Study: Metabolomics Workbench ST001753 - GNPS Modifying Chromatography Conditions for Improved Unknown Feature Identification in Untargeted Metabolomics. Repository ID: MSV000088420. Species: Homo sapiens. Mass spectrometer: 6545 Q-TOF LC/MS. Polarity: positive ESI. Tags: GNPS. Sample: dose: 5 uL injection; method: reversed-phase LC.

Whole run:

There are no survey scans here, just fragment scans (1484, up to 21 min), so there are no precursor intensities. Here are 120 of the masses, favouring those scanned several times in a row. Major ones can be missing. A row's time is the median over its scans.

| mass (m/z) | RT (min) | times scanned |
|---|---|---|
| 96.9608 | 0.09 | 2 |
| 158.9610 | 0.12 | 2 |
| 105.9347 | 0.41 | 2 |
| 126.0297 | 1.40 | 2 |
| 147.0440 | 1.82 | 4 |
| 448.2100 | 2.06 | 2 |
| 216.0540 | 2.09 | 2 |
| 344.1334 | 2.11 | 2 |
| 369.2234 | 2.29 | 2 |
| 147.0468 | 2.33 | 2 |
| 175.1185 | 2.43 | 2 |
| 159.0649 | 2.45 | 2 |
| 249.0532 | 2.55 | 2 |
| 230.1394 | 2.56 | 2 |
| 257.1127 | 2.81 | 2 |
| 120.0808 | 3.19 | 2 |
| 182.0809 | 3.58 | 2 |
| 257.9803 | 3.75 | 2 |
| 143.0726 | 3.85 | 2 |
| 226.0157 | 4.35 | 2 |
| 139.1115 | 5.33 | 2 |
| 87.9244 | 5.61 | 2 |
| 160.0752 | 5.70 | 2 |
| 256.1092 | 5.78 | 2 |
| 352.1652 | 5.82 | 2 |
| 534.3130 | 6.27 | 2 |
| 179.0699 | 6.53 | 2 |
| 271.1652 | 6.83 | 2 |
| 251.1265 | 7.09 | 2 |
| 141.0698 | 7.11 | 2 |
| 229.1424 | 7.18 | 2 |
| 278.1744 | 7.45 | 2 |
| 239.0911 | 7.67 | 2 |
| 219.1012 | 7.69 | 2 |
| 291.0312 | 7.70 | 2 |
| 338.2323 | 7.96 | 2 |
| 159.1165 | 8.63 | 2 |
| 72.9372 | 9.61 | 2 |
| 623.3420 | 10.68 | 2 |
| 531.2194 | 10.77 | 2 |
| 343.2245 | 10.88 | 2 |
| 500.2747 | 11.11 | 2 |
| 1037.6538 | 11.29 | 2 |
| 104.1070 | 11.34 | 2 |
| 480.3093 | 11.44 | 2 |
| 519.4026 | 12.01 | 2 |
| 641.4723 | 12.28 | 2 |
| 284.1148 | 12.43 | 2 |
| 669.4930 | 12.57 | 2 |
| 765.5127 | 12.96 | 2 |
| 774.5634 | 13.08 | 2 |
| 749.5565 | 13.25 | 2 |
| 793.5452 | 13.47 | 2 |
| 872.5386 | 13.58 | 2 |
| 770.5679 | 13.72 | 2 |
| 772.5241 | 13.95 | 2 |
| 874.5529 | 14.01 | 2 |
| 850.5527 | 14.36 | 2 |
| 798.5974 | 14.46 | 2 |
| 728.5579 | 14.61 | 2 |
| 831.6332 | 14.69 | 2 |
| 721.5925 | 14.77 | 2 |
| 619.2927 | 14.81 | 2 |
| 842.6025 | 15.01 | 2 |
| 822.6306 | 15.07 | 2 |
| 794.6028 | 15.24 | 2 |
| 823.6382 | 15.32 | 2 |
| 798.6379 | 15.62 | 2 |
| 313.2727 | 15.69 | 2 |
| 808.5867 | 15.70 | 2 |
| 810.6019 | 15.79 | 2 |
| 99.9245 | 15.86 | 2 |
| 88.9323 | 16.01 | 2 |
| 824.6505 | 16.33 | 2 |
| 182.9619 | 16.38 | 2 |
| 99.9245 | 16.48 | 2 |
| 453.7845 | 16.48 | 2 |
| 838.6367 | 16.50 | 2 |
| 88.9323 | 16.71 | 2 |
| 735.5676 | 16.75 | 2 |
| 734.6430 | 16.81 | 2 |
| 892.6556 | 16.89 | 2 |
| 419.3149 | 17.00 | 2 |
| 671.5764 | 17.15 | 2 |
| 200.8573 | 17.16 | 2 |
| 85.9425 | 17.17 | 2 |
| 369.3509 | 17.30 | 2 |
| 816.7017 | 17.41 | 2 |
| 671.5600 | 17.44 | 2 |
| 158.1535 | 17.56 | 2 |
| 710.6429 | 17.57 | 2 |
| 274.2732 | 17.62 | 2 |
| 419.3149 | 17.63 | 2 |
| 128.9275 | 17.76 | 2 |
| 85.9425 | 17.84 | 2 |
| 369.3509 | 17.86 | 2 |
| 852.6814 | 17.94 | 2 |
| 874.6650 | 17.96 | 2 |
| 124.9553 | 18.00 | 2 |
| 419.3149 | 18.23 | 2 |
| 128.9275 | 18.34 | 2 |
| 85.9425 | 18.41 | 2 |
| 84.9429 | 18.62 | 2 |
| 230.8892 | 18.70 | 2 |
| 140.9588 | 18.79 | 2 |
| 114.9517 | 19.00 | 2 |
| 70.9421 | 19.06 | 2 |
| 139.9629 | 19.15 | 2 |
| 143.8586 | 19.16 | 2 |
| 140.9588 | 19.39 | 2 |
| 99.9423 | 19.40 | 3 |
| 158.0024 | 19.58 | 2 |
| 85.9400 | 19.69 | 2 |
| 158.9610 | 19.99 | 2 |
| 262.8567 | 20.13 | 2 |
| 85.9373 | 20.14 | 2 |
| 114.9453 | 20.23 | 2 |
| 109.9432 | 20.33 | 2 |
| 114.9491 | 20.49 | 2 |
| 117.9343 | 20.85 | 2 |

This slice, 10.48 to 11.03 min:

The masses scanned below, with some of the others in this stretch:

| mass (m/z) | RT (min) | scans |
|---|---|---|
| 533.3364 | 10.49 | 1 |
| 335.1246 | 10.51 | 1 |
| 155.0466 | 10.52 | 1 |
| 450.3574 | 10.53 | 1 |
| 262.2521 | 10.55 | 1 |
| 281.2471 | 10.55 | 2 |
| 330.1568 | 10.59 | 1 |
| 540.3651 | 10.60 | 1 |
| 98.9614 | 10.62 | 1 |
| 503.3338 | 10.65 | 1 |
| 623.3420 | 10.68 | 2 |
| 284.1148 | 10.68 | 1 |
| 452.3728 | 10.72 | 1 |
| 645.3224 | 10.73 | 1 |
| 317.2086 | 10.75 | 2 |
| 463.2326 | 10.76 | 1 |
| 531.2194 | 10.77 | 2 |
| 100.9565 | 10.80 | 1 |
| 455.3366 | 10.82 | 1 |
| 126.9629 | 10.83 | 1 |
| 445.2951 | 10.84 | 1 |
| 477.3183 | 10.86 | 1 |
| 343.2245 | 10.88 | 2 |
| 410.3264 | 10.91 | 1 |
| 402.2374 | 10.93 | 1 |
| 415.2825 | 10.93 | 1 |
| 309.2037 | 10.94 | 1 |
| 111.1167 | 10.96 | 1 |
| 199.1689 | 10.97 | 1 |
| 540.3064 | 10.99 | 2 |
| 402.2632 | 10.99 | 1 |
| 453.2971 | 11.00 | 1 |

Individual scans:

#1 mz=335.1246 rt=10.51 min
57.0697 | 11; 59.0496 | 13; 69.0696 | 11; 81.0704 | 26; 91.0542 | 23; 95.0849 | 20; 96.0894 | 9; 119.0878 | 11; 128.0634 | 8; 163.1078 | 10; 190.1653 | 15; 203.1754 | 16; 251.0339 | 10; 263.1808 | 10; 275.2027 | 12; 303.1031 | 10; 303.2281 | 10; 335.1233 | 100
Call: Low-mass fragments fit 95.0849 C7H11+, 91.0542 C7H7+, 81.0704 C6H9+, 69.0696 C5H9+, 59.0496 C3H7O+, 57.0697 C4H9+. Often a marker: 91.0542 (benzyl or tropylium); isomers are possible.

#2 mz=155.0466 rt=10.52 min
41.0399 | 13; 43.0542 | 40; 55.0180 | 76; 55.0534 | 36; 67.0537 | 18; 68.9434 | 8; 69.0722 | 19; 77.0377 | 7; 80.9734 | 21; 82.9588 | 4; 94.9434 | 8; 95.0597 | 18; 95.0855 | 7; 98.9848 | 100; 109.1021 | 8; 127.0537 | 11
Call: Mass differences fit C4H8 to 98.9848. Low-mass fragments fit 77.0377 C6H5+, 67.0537 C5H7+, 55.0180 C3H3O+, 43.0542 C3H7+.

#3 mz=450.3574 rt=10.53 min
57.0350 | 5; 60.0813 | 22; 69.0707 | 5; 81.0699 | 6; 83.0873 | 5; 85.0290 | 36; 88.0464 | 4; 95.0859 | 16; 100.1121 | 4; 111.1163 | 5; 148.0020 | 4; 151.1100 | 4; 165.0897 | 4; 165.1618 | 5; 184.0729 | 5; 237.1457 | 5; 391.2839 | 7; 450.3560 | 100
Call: Level 3: CAR 20:3 | C27H47NO4 | [M+H]+.
Peak assignments:
60.0813 C3H10N+
81.0699 C6H9+
85.0290 C4H5O2+
95.0859 C7H11+
100.1121 C6H14N+
111.1163 C8H15+
165.0897 C10H13O2+
391.2839 C24H39O4+ (loss of C3H9N)
450.3560 precursor

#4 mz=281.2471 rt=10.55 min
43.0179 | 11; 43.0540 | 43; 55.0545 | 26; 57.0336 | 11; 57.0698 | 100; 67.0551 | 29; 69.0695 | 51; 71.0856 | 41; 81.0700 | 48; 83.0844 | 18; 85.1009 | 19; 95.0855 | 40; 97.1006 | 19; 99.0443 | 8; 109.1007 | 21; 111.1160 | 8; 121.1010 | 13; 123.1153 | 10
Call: Composition C18H33O2+; not identified further. (p = 1.00).
Peak assignments:
43.0179 C2H3O+
43.0540 C3H7+
55.0545 C4H7+
57.0336 C3H5O+
57.0698 C4H9+
69.0695 C5H9+
71.0856 C5H11+
81.0700 C6H9+
83.0844 C6H11+ (loss of C12H22O2)
85.1009 C6H13+ (loss of C12H20O2)
95.0855 C7H11+ (loss of C11H22O2)
97.1006 C7H13+ (loss of C11H20O2)
99.0443 C5H7O2+ (loss of C13H26)
109.1007 C8H13+ (loss of C10H20O2)
111.1160 C8H15+ (loss of C10H18O2)
121.1010 C9H13+ (loss of C9H20O2)

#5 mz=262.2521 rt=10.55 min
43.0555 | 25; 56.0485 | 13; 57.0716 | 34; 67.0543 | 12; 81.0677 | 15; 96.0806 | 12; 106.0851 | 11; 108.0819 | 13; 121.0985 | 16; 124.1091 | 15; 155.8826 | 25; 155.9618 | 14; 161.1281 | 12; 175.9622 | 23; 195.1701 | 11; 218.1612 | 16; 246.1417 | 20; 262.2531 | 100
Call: Low-mass fragments fit 96.0806 C6H10N+, 67.0543 C5H7+.

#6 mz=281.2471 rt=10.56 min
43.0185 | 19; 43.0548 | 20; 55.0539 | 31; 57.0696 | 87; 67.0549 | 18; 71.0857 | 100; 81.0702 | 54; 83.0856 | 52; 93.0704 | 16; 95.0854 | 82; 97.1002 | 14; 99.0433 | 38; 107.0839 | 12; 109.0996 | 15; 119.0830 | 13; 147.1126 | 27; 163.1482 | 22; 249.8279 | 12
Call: Composition C18H33O2+; not identified further. (p = 1.00). Likely class: Fatty Acyls.
Peak assignments:
43.0185 C2H3O+
43.0548 C3H7+
55.0539 C4H7+
57.0696 C4H9+
67.0549 C5H7+
71.0857 C5H11+
81.0702 C6H9+
83.0856 C6H11+ (loss of C12H22O2)
93.0704 C7H9+ (loss of C11H24O2)
95.0854 C7H11+ (loss of C11H22O2)
97.1002 C7H13+ (loss of C11H20O2)
99.0433 C5H7O2+ (loss of C13H26)
163.1482 C12H19+ (loss of C6H14O2)

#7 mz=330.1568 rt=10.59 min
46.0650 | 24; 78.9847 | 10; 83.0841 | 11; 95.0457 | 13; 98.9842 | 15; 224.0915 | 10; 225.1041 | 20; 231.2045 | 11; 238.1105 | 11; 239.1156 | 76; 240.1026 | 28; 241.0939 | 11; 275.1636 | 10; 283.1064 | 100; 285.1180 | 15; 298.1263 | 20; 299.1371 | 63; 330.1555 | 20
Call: Low-mass fragments fit 46.0650 C2H8N+.

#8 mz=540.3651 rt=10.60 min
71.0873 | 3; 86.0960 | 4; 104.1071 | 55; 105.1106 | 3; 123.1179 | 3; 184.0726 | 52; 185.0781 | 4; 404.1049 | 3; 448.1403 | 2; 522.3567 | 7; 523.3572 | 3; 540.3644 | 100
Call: Tentatively the lipid LPC 18:0;O (C26H54NO8P, [M+H]+). This spectrum alone may not be enough to confirm it. (p = 0.51).
Peak assignments:
86.0960 C5H12N+
104.1071 C5H14NO+
184.0726 C5H15NO4P+
522.3567 C26H53NO7P+ (loss of H2O)
540.3644 precursor

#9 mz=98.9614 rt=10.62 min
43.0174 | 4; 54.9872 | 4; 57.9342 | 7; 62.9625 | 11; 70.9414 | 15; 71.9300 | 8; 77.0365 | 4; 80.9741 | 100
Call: Likely inorganic or metal-containing ion. (p = 0.80)

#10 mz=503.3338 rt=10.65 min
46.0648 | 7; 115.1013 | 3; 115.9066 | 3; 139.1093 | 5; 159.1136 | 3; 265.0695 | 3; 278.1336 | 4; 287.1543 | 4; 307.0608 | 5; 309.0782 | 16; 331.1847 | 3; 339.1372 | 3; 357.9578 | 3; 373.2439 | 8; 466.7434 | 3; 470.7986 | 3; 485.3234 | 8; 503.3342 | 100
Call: Ion formula probably C28H48NaO6+.

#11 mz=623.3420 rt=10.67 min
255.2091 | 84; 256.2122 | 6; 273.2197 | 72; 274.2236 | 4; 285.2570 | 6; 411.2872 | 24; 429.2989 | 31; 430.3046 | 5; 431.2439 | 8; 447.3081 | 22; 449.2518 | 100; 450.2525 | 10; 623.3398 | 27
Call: Likely formula C33H50O11 ([M+H]+, ion C33H51O11+). (p = 0.89). Likely class: Steroids and steroid derivatives.
Peak assignments:
255.2091 C19H27+
273.2197 C19H29O+
285.2570 C21H33+
411.2872 C27H39O3+
429.2989 C27H41O4+ (loss of C6H10O7)
431.2439 C25H35O6+ (loss of C8H16O5)
447.3081 C27H43O5+ (loss of C6H8O6)
449.2518 C25H37O7+ (loss of C8H14O4)
623.3398 precursor
Structure candidates for C33H50O11 [M+H]+, most likely first:
CC1C2C(CC3C4CCC5CC(OC6OC(C(=O)O)C(O)C(O)C6O)CCC5(C)C4CCC32C)OC12CCC(C(=O)O)CO2 (in silico), p=12%
not listed, p=88%

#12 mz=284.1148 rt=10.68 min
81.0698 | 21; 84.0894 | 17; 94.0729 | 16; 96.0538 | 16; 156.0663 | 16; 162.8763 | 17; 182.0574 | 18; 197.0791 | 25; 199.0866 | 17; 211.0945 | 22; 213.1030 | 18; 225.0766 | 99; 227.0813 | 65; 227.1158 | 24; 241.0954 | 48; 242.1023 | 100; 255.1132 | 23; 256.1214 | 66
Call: Low-mass fragments fit 81.0698 C6H9+.

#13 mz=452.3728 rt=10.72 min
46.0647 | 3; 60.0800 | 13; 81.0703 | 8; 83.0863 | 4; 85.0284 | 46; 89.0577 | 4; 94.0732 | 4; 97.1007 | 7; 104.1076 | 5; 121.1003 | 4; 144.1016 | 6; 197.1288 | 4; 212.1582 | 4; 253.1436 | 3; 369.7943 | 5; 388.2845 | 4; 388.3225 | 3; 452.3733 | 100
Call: Composition C27H50NO4+; not identified further. (p = 0.98). Likely class: Fatty Acyls.
Peak assignments:
46.0647 C2H8N+
60.0800 C3H10N+
81.0703 C6H9+
85.0284 C4H5O2+
97.1007 C7H13+
104.1076 C5H14NO+
121.1003 C9H13+
144.1016 C7H14NO2+
253.1436 C14H21O4+ (loss of C13H29N)
452.3733 precursor

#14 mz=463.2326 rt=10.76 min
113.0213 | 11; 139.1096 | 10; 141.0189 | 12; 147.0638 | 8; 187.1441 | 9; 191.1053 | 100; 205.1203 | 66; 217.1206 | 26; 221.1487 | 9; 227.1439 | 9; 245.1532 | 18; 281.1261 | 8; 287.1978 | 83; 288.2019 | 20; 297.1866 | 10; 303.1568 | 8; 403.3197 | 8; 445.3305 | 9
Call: Composition C25H35O8+; not identified further. This scan alone may not settle the call.

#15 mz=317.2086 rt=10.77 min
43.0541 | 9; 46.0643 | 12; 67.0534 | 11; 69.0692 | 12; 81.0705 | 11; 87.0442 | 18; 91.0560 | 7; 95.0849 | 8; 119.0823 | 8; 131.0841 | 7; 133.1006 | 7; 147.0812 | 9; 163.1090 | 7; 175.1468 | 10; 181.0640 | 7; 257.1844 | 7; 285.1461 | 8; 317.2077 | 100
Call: Ion formula probably C18H30NaO3+.

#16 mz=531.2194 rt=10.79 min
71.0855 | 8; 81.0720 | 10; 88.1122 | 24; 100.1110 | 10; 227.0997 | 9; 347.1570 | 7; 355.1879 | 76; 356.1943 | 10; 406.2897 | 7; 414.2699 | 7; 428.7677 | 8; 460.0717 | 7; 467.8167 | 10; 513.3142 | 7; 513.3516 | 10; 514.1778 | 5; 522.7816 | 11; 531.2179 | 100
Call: Ion formula probably C26H36NaO10+. (p = 0.82).
Peak assignments:
71.0855 C5H11+
355.1879 C20H28NaO4+ (loss of C6H8O6)
356.1943 C20H29NaO4+•
531.2179 precursor

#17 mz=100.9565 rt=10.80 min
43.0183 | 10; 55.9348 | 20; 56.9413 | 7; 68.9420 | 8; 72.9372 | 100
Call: Likely inorganic or metal-containing ion. (p = 0.80)

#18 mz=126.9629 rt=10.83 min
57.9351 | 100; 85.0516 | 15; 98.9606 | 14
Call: Likely inorganic or metal-containing ion. (p = 0.80)

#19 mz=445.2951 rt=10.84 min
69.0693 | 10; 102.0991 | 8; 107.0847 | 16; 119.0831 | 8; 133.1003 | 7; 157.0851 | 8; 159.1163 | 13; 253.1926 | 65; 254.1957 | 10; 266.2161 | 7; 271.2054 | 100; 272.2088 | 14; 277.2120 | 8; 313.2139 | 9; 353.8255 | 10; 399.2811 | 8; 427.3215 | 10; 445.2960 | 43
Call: Likely formula C27H40O5 ([M+H]+, ion C27H41O5+). (p = 0.78). Likely class: Steroids and steroid derivatives.
Peak assignments:
69.0693 C5H9+
107.0847 C8H11+
133.1003 C10H13+
157.0851 C8H13O3+
159.1163 C12H15+
271.2054 C19H27O+ (loss of C8H14O4)
313.2139 C21H29O2+ (loss of C6H12O3)
445.2960 precursor

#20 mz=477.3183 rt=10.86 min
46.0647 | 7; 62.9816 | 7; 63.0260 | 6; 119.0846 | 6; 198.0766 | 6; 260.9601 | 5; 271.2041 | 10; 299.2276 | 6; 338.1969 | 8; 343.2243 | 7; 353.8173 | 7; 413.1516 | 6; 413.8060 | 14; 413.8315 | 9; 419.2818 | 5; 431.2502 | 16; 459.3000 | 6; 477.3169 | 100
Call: Low-mass fragments fit 119.0846 C9H11+, 46.0647 C2H8N+.

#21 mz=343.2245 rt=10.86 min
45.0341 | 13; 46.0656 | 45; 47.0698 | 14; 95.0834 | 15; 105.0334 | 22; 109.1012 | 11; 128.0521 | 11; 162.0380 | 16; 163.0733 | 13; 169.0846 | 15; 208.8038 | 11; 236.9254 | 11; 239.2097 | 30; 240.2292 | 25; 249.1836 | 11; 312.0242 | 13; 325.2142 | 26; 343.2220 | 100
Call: Ion formula probably C20H32NaO3+.

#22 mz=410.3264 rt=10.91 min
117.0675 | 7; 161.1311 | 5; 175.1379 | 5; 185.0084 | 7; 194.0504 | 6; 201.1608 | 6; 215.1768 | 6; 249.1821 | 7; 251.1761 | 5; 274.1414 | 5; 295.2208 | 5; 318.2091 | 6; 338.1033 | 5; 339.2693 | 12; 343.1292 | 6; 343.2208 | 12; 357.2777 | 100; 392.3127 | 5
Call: Composition C24H44NO4+; not identified further. (p = 0.99). Likely class: Steroids and steroid derivatives.
Peak assignments:
161.1311 C12H17+
357.2777 C24H37O2+ (loss of 2 H2O + NH3)
Structure candidates for C24H40O4 [M+NH4]+, most likely first:
Hyodeoxycholic acid, CC(CCC(=O)O)C1CCC2C3CC(O)C4CC(O)CCC4(C)C3CCC12C, p=7%
Deoxycholic acid, CC(CCC(=O)O)C1CCC2C3CCC4CC(O)CCC4(C)C3CC(O)C12C, p=4%
not listed, p=89%

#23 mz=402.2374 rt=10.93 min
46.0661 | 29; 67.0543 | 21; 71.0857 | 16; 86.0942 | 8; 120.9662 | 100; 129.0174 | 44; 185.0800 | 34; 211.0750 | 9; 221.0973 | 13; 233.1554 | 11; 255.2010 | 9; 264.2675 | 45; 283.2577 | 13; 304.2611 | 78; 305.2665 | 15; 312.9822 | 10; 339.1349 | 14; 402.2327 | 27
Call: Ion formula probably C18H38NNaO5P+.

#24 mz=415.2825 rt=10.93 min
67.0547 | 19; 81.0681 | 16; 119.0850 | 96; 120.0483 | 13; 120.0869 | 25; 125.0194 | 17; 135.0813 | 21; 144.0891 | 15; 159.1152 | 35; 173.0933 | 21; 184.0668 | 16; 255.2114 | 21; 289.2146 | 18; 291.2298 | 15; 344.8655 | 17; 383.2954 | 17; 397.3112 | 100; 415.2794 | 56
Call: Composition C24H40NaO4+; not identified further. Another ion of the same compound would help confirm this.

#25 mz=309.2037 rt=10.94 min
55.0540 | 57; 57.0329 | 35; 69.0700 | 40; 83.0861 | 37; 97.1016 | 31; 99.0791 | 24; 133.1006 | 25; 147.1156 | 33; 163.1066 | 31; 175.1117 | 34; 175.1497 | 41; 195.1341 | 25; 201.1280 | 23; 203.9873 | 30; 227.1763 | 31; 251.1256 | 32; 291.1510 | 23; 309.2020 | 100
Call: Low-mass fragments fit 133.1006 C10H13+, 97.1016 C7H13+, 83.0861 C6H11+, 69.0700 C5H9+, 57.0329 C3H5O+, 55.0540 C4H7+.

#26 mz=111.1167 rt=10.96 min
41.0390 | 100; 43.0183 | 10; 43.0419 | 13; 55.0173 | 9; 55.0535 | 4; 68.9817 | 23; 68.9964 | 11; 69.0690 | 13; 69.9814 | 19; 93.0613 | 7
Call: Composition C8H15+; not identified further. (p = 0.93).
Peak assignments:
41.0390 C3H5+ (loss of C5H10)
55.0535 C4H7+ (loss of C4H8)
69.0690 C5H9+ (loss of C3H6)

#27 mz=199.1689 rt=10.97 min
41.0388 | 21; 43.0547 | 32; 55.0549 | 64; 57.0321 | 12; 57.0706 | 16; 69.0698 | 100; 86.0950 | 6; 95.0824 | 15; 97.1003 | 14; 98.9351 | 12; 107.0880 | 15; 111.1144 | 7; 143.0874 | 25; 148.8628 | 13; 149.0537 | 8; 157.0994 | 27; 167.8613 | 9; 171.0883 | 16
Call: Likely formula C12H22O2 ([M+H]+, ion C12H23O2+). (p = 0.86).
Peak assignments:
41.0388 C3H5+ (loss of C9H18O2)
43.0547 C3H7+ (loss of C9H16O2)
55.0549 C4H7+ (loss of C8H16O2)
57.0706 C4H9+ (loss of C8H14O2)
69.0698 C5H9+ (loss of C7H14O2)
97.1003 C7H13+ (loss of C5H10O2)
Structure candidates for C12H22O2 [M+H]+, most likely first:
Citronellyloxyacetaldehyde, CC(C)=CCCC(C)CCOCC=O, p=24%
Citronellyl acetate, CC(=O)OCCC(C)CCC=C(C)C, p=12%
5-Dodecanolide, CCCCCCCC1CCCC(=O)O1, p=3%
not listed, p=61%

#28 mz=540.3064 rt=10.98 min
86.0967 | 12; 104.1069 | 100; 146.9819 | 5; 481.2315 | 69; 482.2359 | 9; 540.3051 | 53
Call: Likely formula C26H48NO7P ([M+Na]+, ion C26H48NNaO7P+). (p = 0.99). Likely class: Glycerophospholipids.
Peak assignments:
86.0967 C5H12N+
104.1069 C5H14NO+
146.9819 C2H5NaO4P+
481.2315 C23H39NaO7P+ (loss of C3H9N)
540.3051 precursor

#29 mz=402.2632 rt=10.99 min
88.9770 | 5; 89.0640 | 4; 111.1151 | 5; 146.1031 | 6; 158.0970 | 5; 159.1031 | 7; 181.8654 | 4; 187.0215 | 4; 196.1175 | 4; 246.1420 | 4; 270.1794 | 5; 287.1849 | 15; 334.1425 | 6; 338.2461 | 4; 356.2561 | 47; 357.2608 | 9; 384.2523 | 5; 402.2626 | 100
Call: Likely formula C24H35NO4 ([M+H]+, ion C24H36NO4+). (p = 0.77).
Peak assignments:
159.1031 C11H13N+•
338.2461 C23H32NO+ (loss of CH2O2 + H2O)
356.2561 C23H34NO2+ (loss of CH2O2)
384.2523 C24H34NO3+ (loss of H2O)
402.2626 precursor
Structure candidates for C24H35NO4 [M+H]+, most likely first:
Aspochalasin J, CC1=CC2C=C(C)C(C)C3C(CC(C)C)NC(=O)C23OC(=O)C=CC(O)CCC1, p=42%
Aspochalasin M, CC1=CC2C=C(C)C(C)C3C(CC(C)C)NC(=O)C23C(=O)CCC(O)C(=O)CC1, p=13%
CC1=CC2C=C(C)C(C)C3C(CC(C)C)NC(=O)C23OC(=O)C=CCC(O)CC1, p=8%
not listed, p=37%

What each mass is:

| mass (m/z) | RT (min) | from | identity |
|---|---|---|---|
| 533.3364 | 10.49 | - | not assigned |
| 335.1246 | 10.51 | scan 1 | not assigned |
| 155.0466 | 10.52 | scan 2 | not assigned |
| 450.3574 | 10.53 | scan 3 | CAR 20:3, C27H47NO4 [M+H]+ |
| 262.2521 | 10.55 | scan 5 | not assigned |
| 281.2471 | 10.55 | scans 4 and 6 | C18H33O2+ |
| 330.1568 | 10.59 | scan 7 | not assigned |
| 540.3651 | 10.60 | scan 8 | tentatively LPC 18:0;O, C26H54NO8P [M+H]+ |
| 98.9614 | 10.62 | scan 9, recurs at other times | probably an inorganic or metal-containing ion (perhaps background, or a peak's tail) |
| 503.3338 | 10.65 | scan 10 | tentatively C28H48NaO6+ |
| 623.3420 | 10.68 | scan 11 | probably C33H50O11 [M+H]+ |
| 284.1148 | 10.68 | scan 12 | not assigned |
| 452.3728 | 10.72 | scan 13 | C27H50NO4+ |
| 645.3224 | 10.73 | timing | probably [M+Na]+ of the molecule that gives 623.3420 (C33H50O11) |
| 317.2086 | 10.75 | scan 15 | tentatively C18H30NaO3+ |
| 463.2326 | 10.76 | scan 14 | probably C25H35O8+ |
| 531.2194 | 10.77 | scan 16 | tentatively C26H36NaO10+ |
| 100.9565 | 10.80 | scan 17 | probably an inorganic or metal-containing ion |
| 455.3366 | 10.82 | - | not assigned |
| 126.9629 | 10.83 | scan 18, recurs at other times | probably an inorganic or metal-containing ion (perhaps background, or a peak's tail) |
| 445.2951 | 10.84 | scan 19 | probably C27H40O5 [M+H]+ |
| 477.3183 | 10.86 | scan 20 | not assigned |
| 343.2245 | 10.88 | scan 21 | tentatively C20H32NaO3+ |
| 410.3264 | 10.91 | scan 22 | C24H44NO4+ |
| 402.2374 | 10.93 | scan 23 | tentatively C18H38NNaO5P+ |
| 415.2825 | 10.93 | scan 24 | probably C24H40NaO4+ |
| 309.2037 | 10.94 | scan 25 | not assigned |
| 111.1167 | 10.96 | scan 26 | C8H15+ |
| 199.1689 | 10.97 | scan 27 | probably C12H22O2 [M+H]+ |
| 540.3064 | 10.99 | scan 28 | probably C26H48NO7P [M+Na]+ |
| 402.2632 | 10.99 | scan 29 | probably C24H35NO4 [M+H]+ |
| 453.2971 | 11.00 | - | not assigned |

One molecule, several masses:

- At 10.68 min, 2 masses probably come from one molecule, C33H50O11: 623.3420 [M+H]+ and 645.3224 [M+Na]+.